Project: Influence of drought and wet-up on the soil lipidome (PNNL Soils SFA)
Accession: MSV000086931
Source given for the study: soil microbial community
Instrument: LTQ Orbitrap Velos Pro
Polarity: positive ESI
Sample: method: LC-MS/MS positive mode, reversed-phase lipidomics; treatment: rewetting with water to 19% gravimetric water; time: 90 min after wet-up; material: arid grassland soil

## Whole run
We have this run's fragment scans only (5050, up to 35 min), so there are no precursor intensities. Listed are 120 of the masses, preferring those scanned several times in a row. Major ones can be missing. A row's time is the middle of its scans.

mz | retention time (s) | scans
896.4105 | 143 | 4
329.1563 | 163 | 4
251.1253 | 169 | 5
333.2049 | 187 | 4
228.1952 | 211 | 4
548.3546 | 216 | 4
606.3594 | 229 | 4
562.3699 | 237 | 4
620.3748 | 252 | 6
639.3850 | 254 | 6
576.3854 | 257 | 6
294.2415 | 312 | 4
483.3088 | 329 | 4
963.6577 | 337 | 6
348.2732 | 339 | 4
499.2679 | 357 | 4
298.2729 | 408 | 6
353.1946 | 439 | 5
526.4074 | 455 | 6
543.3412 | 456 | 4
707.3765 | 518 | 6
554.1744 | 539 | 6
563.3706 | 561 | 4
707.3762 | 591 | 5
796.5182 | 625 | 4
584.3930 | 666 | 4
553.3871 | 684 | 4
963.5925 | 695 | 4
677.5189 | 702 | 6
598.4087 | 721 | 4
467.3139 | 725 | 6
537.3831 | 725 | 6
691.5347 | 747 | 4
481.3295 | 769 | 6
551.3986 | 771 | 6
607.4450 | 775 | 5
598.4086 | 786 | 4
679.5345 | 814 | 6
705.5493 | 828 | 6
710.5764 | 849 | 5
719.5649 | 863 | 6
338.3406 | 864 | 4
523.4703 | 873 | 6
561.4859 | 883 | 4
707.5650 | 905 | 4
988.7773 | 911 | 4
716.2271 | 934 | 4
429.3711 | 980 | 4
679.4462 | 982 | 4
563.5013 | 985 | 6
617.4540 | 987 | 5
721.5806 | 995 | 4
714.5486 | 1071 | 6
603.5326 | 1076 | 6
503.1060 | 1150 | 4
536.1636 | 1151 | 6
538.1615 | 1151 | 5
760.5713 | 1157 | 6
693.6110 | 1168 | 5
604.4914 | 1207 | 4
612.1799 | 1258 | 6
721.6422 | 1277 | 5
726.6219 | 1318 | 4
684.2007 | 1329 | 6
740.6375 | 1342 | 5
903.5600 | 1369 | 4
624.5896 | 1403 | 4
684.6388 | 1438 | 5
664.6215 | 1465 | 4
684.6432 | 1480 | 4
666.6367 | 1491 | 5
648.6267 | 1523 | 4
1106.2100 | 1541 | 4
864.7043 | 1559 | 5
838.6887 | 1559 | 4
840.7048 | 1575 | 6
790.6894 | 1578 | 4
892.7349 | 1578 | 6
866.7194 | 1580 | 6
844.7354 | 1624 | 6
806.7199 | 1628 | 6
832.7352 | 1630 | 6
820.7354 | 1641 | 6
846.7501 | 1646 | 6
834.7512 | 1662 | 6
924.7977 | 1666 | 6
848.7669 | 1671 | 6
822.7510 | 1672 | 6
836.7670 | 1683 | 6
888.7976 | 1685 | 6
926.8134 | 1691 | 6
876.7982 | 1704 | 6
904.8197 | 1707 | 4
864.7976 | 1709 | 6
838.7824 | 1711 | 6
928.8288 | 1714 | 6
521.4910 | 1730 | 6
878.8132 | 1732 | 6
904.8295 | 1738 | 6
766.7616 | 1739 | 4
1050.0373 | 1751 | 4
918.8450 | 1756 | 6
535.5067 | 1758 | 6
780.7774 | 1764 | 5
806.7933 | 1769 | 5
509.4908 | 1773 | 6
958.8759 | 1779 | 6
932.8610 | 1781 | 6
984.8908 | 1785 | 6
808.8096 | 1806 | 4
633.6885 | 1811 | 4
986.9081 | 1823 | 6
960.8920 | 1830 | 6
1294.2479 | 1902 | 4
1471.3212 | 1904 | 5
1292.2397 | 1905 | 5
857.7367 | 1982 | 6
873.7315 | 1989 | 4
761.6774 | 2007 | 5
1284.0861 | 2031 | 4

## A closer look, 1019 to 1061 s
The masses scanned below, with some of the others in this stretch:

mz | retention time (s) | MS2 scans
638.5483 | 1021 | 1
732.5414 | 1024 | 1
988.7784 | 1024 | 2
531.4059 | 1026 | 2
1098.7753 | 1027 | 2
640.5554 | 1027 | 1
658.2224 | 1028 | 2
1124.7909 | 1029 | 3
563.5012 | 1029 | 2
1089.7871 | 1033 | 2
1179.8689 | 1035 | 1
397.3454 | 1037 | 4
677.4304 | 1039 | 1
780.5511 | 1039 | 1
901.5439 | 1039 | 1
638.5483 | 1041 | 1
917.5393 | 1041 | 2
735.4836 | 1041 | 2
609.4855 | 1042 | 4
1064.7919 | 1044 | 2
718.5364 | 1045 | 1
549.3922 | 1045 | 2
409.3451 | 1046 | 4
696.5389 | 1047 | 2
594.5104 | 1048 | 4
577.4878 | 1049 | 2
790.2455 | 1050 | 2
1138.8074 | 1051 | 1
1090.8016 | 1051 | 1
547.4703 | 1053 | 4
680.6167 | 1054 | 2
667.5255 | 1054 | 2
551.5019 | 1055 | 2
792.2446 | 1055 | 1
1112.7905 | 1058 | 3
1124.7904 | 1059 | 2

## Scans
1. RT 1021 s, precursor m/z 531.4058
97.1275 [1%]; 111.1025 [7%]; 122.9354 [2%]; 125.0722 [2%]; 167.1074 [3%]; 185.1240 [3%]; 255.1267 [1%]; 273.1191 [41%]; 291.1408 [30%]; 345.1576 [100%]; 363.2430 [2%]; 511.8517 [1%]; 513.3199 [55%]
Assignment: Tentative composition C30H59O5S+. A better scan would help confirm this. Some main peaks are unassigned, so the spectrum may be mixed.

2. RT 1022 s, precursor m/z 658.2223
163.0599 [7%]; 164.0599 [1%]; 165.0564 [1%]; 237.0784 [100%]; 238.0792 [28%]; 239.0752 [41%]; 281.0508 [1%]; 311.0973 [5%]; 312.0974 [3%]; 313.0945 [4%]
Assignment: Formula candidates: C31H36N3O13+, score 0.13.

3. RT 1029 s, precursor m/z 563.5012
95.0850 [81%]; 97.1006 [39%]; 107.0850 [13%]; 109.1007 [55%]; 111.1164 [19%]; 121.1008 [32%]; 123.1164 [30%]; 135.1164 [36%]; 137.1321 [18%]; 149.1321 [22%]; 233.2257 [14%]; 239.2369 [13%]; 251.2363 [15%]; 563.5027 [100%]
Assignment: Ion formula C36H67O4+; adduct and structure open. Confidence 0.99. Class: Glycerolipids.
Peak assignments: 563.5027: precursor; 251.2363: C17H31O+; 239.2369: C16H31O+; 233.2257: C17H29+; 149.1321: C11H17+; 137.1321: C10H17+; 135.1164: C10H15+; 123.1164: C9H15+; 121.1008: C9H13+; 111.1164: C8H15+; 109.1007: C8H13+; 107.0850: C8H11+; 97.1006: C7H13+; 95.0850: C7H11+

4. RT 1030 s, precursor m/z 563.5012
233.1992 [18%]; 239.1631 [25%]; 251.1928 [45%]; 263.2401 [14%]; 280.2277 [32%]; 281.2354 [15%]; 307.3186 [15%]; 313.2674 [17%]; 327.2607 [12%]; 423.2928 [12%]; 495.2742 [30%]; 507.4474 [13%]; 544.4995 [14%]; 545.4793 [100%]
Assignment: Ion formula C36H67O4+; adduct and structure open. A better scan would help confirm this.

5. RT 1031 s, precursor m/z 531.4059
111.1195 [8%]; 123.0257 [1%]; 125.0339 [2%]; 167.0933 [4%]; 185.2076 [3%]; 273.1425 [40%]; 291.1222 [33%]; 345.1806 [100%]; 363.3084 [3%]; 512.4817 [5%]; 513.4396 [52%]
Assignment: Tentative composition C30H59O5S+. A better scan would help confirm this. Some main peaks are unassigned, so the spectrum may be mixed.

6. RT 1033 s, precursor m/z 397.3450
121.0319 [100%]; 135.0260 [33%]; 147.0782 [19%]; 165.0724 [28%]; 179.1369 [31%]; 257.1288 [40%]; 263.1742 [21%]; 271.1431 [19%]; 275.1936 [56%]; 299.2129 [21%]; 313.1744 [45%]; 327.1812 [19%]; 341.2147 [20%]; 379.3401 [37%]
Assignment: Tentative composition C28H45O+. Some main peaks are unassigned, so the spectrum may be mixed.

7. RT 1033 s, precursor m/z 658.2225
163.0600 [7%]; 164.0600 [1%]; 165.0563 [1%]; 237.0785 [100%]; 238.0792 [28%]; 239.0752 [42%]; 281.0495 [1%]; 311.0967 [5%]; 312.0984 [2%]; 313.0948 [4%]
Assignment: Formula candidates: C31H36N3O13+, score 0.11.

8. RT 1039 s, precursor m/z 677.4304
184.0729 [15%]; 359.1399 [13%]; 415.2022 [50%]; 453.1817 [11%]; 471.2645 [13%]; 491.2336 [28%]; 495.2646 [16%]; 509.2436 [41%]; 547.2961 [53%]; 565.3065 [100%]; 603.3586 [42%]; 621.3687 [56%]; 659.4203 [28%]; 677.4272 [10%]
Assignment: Tentative composition C42H62O5P+. Confidence 0.51.
Peak assignments: 677.4272: precursor; 659.4203: C42H60O4P+ (loss of H2O); 621.3687: C38H54O5P+ (loss of C4H8); 603.3586: C38H52O4P+ (loss of C4H10O); 565.3065: C34H46O5P+; 547.2961: C34H44O4P+; 509.2436: C30H38O5P+; 495.2646: C30H40O4P+; 491.2336: C30H36O4P+; 471.2645: C28H40O4P+; 453.1817: C26H30O5P+; 415.2022: C24H32O4P+; 359.1399: C20H24O4P+

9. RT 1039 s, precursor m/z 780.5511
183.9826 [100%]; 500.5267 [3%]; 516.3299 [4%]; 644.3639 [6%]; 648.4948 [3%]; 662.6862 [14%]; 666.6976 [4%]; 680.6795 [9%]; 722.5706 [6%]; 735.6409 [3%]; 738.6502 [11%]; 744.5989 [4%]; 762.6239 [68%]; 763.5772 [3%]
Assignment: Tentative composition C44H79NO8P+. Some main peaks are unassigned, so the spectrum may be mixed.

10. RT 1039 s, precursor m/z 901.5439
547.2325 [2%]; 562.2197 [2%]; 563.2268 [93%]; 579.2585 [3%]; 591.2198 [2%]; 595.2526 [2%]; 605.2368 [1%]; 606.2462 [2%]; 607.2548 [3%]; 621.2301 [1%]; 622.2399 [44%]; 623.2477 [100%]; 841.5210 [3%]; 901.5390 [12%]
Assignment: Tentatively C=CC1=C(C)C2=NC1=CC1=NC(=C(CC)C1=CO)C=c1[nH]c3c(c1C)C(=O)C(O)(C(=O)OC)C=3C1=NC(=C2)C(C)C1CCC(=O)OCC=C(C)CCCC(C)CCCC(C)CCCC(C)C or a related isomer (C55H72N4O7, [M+H]+). Confidence 0.50.
Peak assignments: 901.5390: precursor; 623.2477: C35H35N4O7+; 622.2399: C35H34N4O7+•; 563.2268: C33H31N4O5+

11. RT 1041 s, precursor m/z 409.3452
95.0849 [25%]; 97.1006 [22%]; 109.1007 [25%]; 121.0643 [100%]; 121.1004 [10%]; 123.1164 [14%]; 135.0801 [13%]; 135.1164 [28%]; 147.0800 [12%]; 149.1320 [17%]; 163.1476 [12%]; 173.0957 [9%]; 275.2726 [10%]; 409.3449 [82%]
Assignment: Ion formula C29H45O+; adduct and structure open. Confidence 0.98. Class: Steroids and steroid derivatives.
Peak assignments: 409.3449: precursor; 275.2726: C20H35+; 173.0957: C12H13O+; 163.1476: C12H19+; 149.1320: C11H17+; 147.0800: C10H11O+; 135.1164: C10H15+; 135.0801: C9H11O+; 123.1164: C9H15+; 121.1004: C9H13+; 121.0643: C8H9O+; 109.1007: C8H13+; 97.1006: C7H13+; 95.0849: C7H11+

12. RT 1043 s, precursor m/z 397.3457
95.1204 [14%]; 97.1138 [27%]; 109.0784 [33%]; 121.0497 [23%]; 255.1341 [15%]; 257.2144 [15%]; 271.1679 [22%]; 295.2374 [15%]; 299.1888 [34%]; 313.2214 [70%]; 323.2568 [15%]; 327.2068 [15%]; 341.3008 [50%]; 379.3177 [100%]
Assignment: Tentative composition C28H45O+. A better scan would help confirm this. Some main peaks are unassigned, so the spectrum may be mixed.

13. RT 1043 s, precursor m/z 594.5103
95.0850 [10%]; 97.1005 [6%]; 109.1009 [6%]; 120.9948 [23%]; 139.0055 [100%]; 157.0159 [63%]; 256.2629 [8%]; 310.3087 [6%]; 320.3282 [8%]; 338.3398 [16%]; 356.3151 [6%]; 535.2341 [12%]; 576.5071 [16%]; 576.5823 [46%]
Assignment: Likely inorganic or metal-containing ion. A better scan would help confirm this. Confidence 0.77.

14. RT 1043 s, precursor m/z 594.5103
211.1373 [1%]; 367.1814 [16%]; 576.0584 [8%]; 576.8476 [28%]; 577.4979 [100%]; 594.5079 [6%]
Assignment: Likely inorganic or metal-containing ion. A better scan would help confirm this. Confidence 0.78.

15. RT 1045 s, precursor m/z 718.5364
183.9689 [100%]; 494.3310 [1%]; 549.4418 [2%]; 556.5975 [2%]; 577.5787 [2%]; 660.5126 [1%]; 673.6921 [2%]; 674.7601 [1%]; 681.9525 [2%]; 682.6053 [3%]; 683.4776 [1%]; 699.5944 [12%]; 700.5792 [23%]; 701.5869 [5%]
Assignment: Tentative composition C39H77NO8P+. A better scan would help confirm this. Some main peaks are unassigned, so the spectrum may be mixed.

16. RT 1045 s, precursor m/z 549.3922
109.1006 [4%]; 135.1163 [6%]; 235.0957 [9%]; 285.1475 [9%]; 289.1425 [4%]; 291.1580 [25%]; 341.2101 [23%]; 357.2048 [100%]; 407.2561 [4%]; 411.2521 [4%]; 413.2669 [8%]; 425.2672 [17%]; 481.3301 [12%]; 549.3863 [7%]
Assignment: Tentative composition C36H53O4+. Confidence 0.79. Class: Prenol lipids.
Peak assignments: 549.3863: precursor; 481.3301: C31H45O4+ (loss of C5H8); 425.2672: C27H37O4+; 413.2669: C26H37O4+; 411.2521: C26H35O4+; 407.2561: C27H35O3+; 357.2048: C22H29O4+; 341.2101: C22H29O3+; 291.1580: C17H23O4+; 289.1425: C17H21O4+; 285.1475: C18H21O3+; 235.0957: C13H15O4+; 135.1163: C10H15+; 109.1006: C8H13+

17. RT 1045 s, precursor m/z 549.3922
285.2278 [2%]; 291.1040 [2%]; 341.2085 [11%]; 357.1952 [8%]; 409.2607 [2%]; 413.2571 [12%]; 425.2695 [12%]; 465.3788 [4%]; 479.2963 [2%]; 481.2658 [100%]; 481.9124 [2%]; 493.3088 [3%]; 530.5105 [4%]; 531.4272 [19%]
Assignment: Tentative composition C36H53O4+. A better scan would help confirm this. Some main peaks are unassigned, so the spectrum may be mixed.

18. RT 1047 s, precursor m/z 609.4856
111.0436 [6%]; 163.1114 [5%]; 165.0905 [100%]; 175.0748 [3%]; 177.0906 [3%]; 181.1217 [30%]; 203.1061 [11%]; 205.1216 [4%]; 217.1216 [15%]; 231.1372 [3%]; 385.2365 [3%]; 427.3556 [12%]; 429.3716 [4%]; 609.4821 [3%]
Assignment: Tentative composition C40H65O4+. Confidence 0.81.
Peak assignments: 609.4821: precursor; 427.3556: C29H47O2+; 217.1216: C14H17O2+; 203.1061: C13H15O2+; 181.1217: C11H17O2+; 165.0905: C10H13O2+; 163.1114: C11H15O+; 111.0436: C6H7O2+

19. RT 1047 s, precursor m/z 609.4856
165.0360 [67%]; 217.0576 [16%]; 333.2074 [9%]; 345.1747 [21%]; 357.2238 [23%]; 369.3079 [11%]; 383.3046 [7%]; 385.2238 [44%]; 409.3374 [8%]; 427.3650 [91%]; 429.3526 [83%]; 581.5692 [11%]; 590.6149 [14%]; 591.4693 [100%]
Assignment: Tentative composition C40H65O4+. Some main peaks are unassigned, so the spectrum may be mixed.

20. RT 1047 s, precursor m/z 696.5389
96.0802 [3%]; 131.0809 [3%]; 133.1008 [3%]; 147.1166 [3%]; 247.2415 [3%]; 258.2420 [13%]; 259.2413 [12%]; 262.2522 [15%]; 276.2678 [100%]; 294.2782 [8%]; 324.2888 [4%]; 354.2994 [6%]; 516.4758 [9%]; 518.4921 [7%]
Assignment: A weak lead: HexCer 34:3;O2, C40H73NO8, [M+H]+. Confidence 0.59.
Peak assignments: 518.4921: C34H64NO2+; 516.4758: C34H62NO2+; 354.2994: C21H40NO3+; 324.2888: C20H38NO2+; 294.2782: C19H36NO+; 276.2678: C19H34N+; 262.2522: C18H32N+; 259.2413: C19H31+; 258.2420: C15H32NO2+

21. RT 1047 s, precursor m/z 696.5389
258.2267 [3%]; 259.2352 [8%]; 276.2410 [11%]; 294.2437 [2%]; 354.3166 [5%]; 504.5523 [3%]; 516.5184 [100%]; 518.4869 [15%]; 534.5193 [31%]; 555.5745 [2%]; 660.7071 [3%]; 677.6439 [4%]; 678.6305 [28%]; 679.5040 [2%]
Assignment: Likely inorganic or metal-containing ion. Confidence 0.80.

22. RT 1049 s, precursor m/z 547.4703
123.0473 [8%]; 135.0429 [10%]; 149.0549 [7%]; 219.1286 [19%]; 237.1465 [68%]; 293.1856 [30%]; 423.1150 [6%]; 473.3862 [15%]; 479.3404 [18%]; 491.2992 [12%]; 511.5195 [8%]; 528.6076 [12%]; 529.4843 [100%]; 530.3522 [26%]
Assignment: Tentative composition C35H63O4+. A better scan would help confirm this. Some main peaks are unassigned, so the spectrum may be mixed.

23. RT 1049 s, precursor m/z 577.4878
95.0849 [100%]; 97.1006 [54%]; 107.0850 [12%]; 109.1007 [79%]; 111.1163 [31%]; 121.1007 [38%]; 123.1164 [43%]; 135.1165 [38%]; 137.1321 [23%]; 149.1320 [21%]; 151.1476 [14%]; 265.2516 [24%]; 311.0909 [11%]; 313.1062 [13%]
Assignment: Small ions: 151.1476 C11H19+, 149.1320 C11H17+, 137.1321 C10H17+, 135.1165 C10H15+, 123.1164 C9H15+, 121.1007 C9H13+, 111.1163 C8H15+, 109.1007 C8H13+, 107.0850 C8H11+, 97.1006 C7H13+, 95.0849 C7H11+. Formula candidates: C30H65N4O6+, score 0.12.

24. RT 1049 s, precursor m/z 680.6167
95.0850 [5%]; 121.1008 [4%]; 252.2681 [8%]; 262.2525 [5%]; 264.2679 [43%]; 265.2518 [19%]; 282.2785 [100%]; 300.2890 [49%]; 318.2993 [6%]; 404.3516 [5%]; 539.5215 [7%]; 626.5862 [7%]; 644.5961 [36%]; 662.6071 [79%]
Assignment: Likely the lipid Cer 42:2;O4 (C42H81NO5, [M+H]+). Confidence 0.78.
Peak assignments: 662.6071: C42H80NO4+ (loss of H2O); 644.5961: C42H78NO3+ (loss of 2 H2O); 626.5862: C42H76NO2+ (loss of 3 H2O); 318.2993: C18H40NO3+; 300.2890: C18H38NO2+; 282.2785: C18H36NO+; 265.2518: C18H33O+; 264.2679: C18H34N+; 262.2525: C18H32N+; 252.2681: C17H34N+; 121.1008: C9H13+; 95.0850: C7H11+

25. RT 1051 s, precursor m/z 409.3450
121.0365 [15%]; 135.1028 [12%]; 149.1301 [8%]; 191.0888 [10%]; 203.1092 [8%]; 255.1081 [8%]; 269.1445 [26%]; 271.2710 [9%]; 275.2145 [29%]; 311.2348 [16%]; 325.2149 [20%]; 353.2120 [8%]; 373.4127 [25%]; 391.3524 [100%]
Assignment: Ion formula C29H45O+; adduct and structure open. A better scan would help confirm this. Some main peaks are unassigned, so the spectrum may be mixed.

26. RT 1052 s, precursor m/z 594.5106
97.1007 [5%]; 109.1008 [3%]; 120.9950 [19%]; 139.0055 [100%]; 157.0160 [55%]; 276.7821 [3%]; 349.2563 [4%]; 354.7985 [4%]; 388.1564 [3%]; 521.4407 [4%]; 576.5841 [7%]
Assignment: Likely inorganic or metal-containing ion. A better scan would help confirm this. Confidence 0.78.

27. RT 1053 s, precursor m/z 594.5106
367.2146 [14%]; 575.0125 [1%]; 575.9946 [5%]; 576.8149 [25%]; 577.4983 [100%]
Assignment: Likely inorganic or metal-containing ion. Confidence 0.65.

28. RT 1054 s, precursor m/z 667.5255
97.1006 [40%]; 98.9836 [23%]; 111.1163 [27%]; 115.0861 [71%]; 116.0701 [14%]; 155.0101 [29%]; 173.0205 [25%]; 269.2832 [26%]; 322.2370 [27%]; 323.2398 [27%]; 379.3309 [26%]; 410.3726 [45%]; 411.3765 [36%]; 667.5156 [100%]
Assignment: Small ions: 116.0701 C5H10NO2+, 115.0861 C5H11N2O+, 111.1163 C8H15+, 97.1006 C7H13+.

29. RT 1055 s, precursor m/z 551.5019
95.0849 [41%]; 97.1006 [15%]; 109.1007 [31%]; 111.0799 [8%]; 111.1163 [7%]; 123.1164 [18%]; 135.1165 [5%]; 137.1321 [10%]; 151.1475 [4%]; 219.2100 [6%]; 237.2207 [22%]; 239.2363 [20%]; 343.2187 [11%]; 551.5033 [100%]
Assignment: Ion formula C35H67O4+; adduct and structure open. Confidence 1.00. Class: Glycerolipids.
Peak assignments: 551.5033: precursor; 239.2363: C16H31O+; 237.2207: C16H29O+; 219.2100: C16H27+; 151.1475: C11H19+; 137.1321: C10H17+; 135.1165: C10H15+; 123.1164: C9H15+; 111.1163: C8H15+; 111.0799: C7H11O+; 109.1007: C8H13+; 97.1006: C7H13+; 95.0849: C7H11+

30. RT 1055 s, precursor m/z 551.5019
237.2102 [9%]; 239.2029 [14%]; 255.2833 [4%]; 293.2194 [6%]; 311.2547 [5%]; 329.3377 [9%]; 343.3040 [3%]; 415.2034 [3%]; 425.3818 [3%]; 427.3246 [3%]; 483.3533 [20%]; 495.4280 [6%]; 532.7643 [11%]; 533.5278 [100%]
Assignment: Ion formula C35H67O4+; adduct and structure open. A better scan would help confirm this. Some main peaks are unassigned, so the spectrum may be mixed.

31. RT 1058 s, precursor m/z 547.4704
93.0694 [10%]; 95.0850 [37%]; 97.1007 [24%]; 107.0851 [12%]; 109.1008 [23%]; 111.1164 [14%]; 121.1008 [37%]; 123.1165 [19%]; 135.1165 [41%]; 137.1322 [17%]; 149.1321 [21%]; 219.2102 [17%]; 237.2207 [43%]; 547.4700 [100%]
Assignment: Ion formula C35H63O4+; adduct and structure open. Confidence 0.97. Class: Glycerolipids.
Peak assignments: 547.4700: precursor; 237.2207: C16H29O+; 219.2102: C16H27+; 149.1321: C11H17+; 137.1322: C10H17+; 135.1165: C10H15+; 123.1165: C9H15+; 121.1008: C9H13+; 111.1164: C8H15+; 109.1008: C8H13+; 107.0851: C8H11+; 97.1007: C7H13+; 95.0850: C7H11+; 93.0694: C7H9+

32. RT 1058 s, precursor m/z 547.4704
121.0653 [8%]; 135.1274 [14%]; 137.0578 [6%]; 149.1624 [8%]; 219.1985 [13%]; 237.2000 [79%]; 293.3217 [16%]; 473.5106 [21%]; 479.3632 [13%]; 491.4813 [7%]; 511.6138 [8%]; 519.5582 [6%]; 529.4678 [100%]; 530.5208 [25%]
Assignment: Tentative composition C35H63O4+.

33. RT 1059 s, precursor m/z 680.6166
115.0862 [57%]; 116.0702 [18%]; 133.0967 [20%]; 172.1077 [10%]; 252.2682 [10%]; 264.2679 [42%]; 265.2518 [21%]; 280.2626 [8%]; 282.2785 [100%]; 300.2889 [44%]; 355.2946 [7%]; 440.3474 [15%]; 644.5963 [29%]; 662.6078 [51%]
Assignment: Likely the lipid Cer 42:2;O4 (C42H81NO5, [M+H]+). Confidence 0.72.
Peak assignments: 662.6078: C42H80NO4+ (loss of H2O); 644.5963: C42H78NO3+ (loss of 2 H2O); 300.2889: C18H38NO2+; 282.2785: C18H36NO+; 280.2626: C18H34NO+; 265.2518: C18H33O+; 264.2679: C18H34N+; 252.2682: C17H34N+; 116.0702: C5H10NO2+

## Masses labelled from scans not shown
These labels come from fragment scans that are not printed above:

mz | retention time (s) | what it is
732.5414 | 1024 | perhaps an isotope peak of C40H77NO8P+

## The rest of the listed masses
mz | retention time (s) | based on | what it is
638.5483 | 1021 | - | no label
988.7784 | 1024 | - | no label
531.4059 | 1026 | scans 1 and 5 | tentatively C30H59O5S+ (the spectrum may be mixed)
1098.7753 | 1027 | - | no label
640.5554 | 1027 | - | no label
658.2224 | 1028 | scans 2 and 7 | no label
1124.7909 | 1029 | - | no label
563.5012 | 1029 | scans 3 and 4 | C36H67O4+
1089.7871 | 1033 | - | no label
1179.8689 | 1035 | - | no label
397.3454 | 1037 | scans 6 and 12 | tentatively C28H45O+ (the spectrum may be mixed)
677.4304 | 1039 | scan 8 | tentatively C42H62O5P+
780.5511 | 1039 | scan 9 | tentatively C44H79NO8P+ (the spectrum may be mixed)
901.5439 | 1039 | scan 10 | tentatively C=CC1=C(C)C2=NC1=CC1=NC(=C(CC)C1=CO)C=c1[nH]c3c(c1C)C(=O)C(O)(C(=O)OC)C=3C1=NC(=C2)C(C)C1CCC(=O)OCC=C(C)CCCC(C)CCCC(C)CCCC(C)C or an isomer, C55H72N4O7 [M+H]+
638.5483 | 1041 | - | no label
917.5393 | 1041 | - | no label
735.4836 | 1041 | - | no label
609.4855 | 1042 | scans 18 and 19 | tentatively C40H65O4+
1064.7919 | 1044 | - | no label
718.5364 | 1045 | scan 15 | tentatively C39H77NO8P+ (the spectrum may be mixed)
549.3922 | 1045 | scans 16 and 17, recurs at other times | tentatively C36H53O4+ (perhaps background, or a peak's tail)
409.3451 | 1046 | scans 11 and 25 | C29H45O+
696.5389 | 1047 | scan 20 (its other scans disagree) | tentatively HexCer 34:3;O2, C40H73NO8 [M+H]+
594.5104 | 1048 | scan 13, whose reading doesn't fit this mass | no label
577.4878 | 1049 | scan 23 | no label
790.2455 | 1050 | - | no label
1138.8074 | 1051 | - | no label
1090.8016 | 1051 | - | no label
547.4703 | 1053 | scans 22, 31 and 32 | tentatively C35H63O4+ (the spectrum may be mixed)
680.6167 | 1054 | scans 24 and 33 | likely Cer 42:2;O4, C42H81NO5 [M+H]+
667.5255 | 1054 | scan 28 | no label
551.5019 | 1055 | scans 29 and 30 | C35H67O4+
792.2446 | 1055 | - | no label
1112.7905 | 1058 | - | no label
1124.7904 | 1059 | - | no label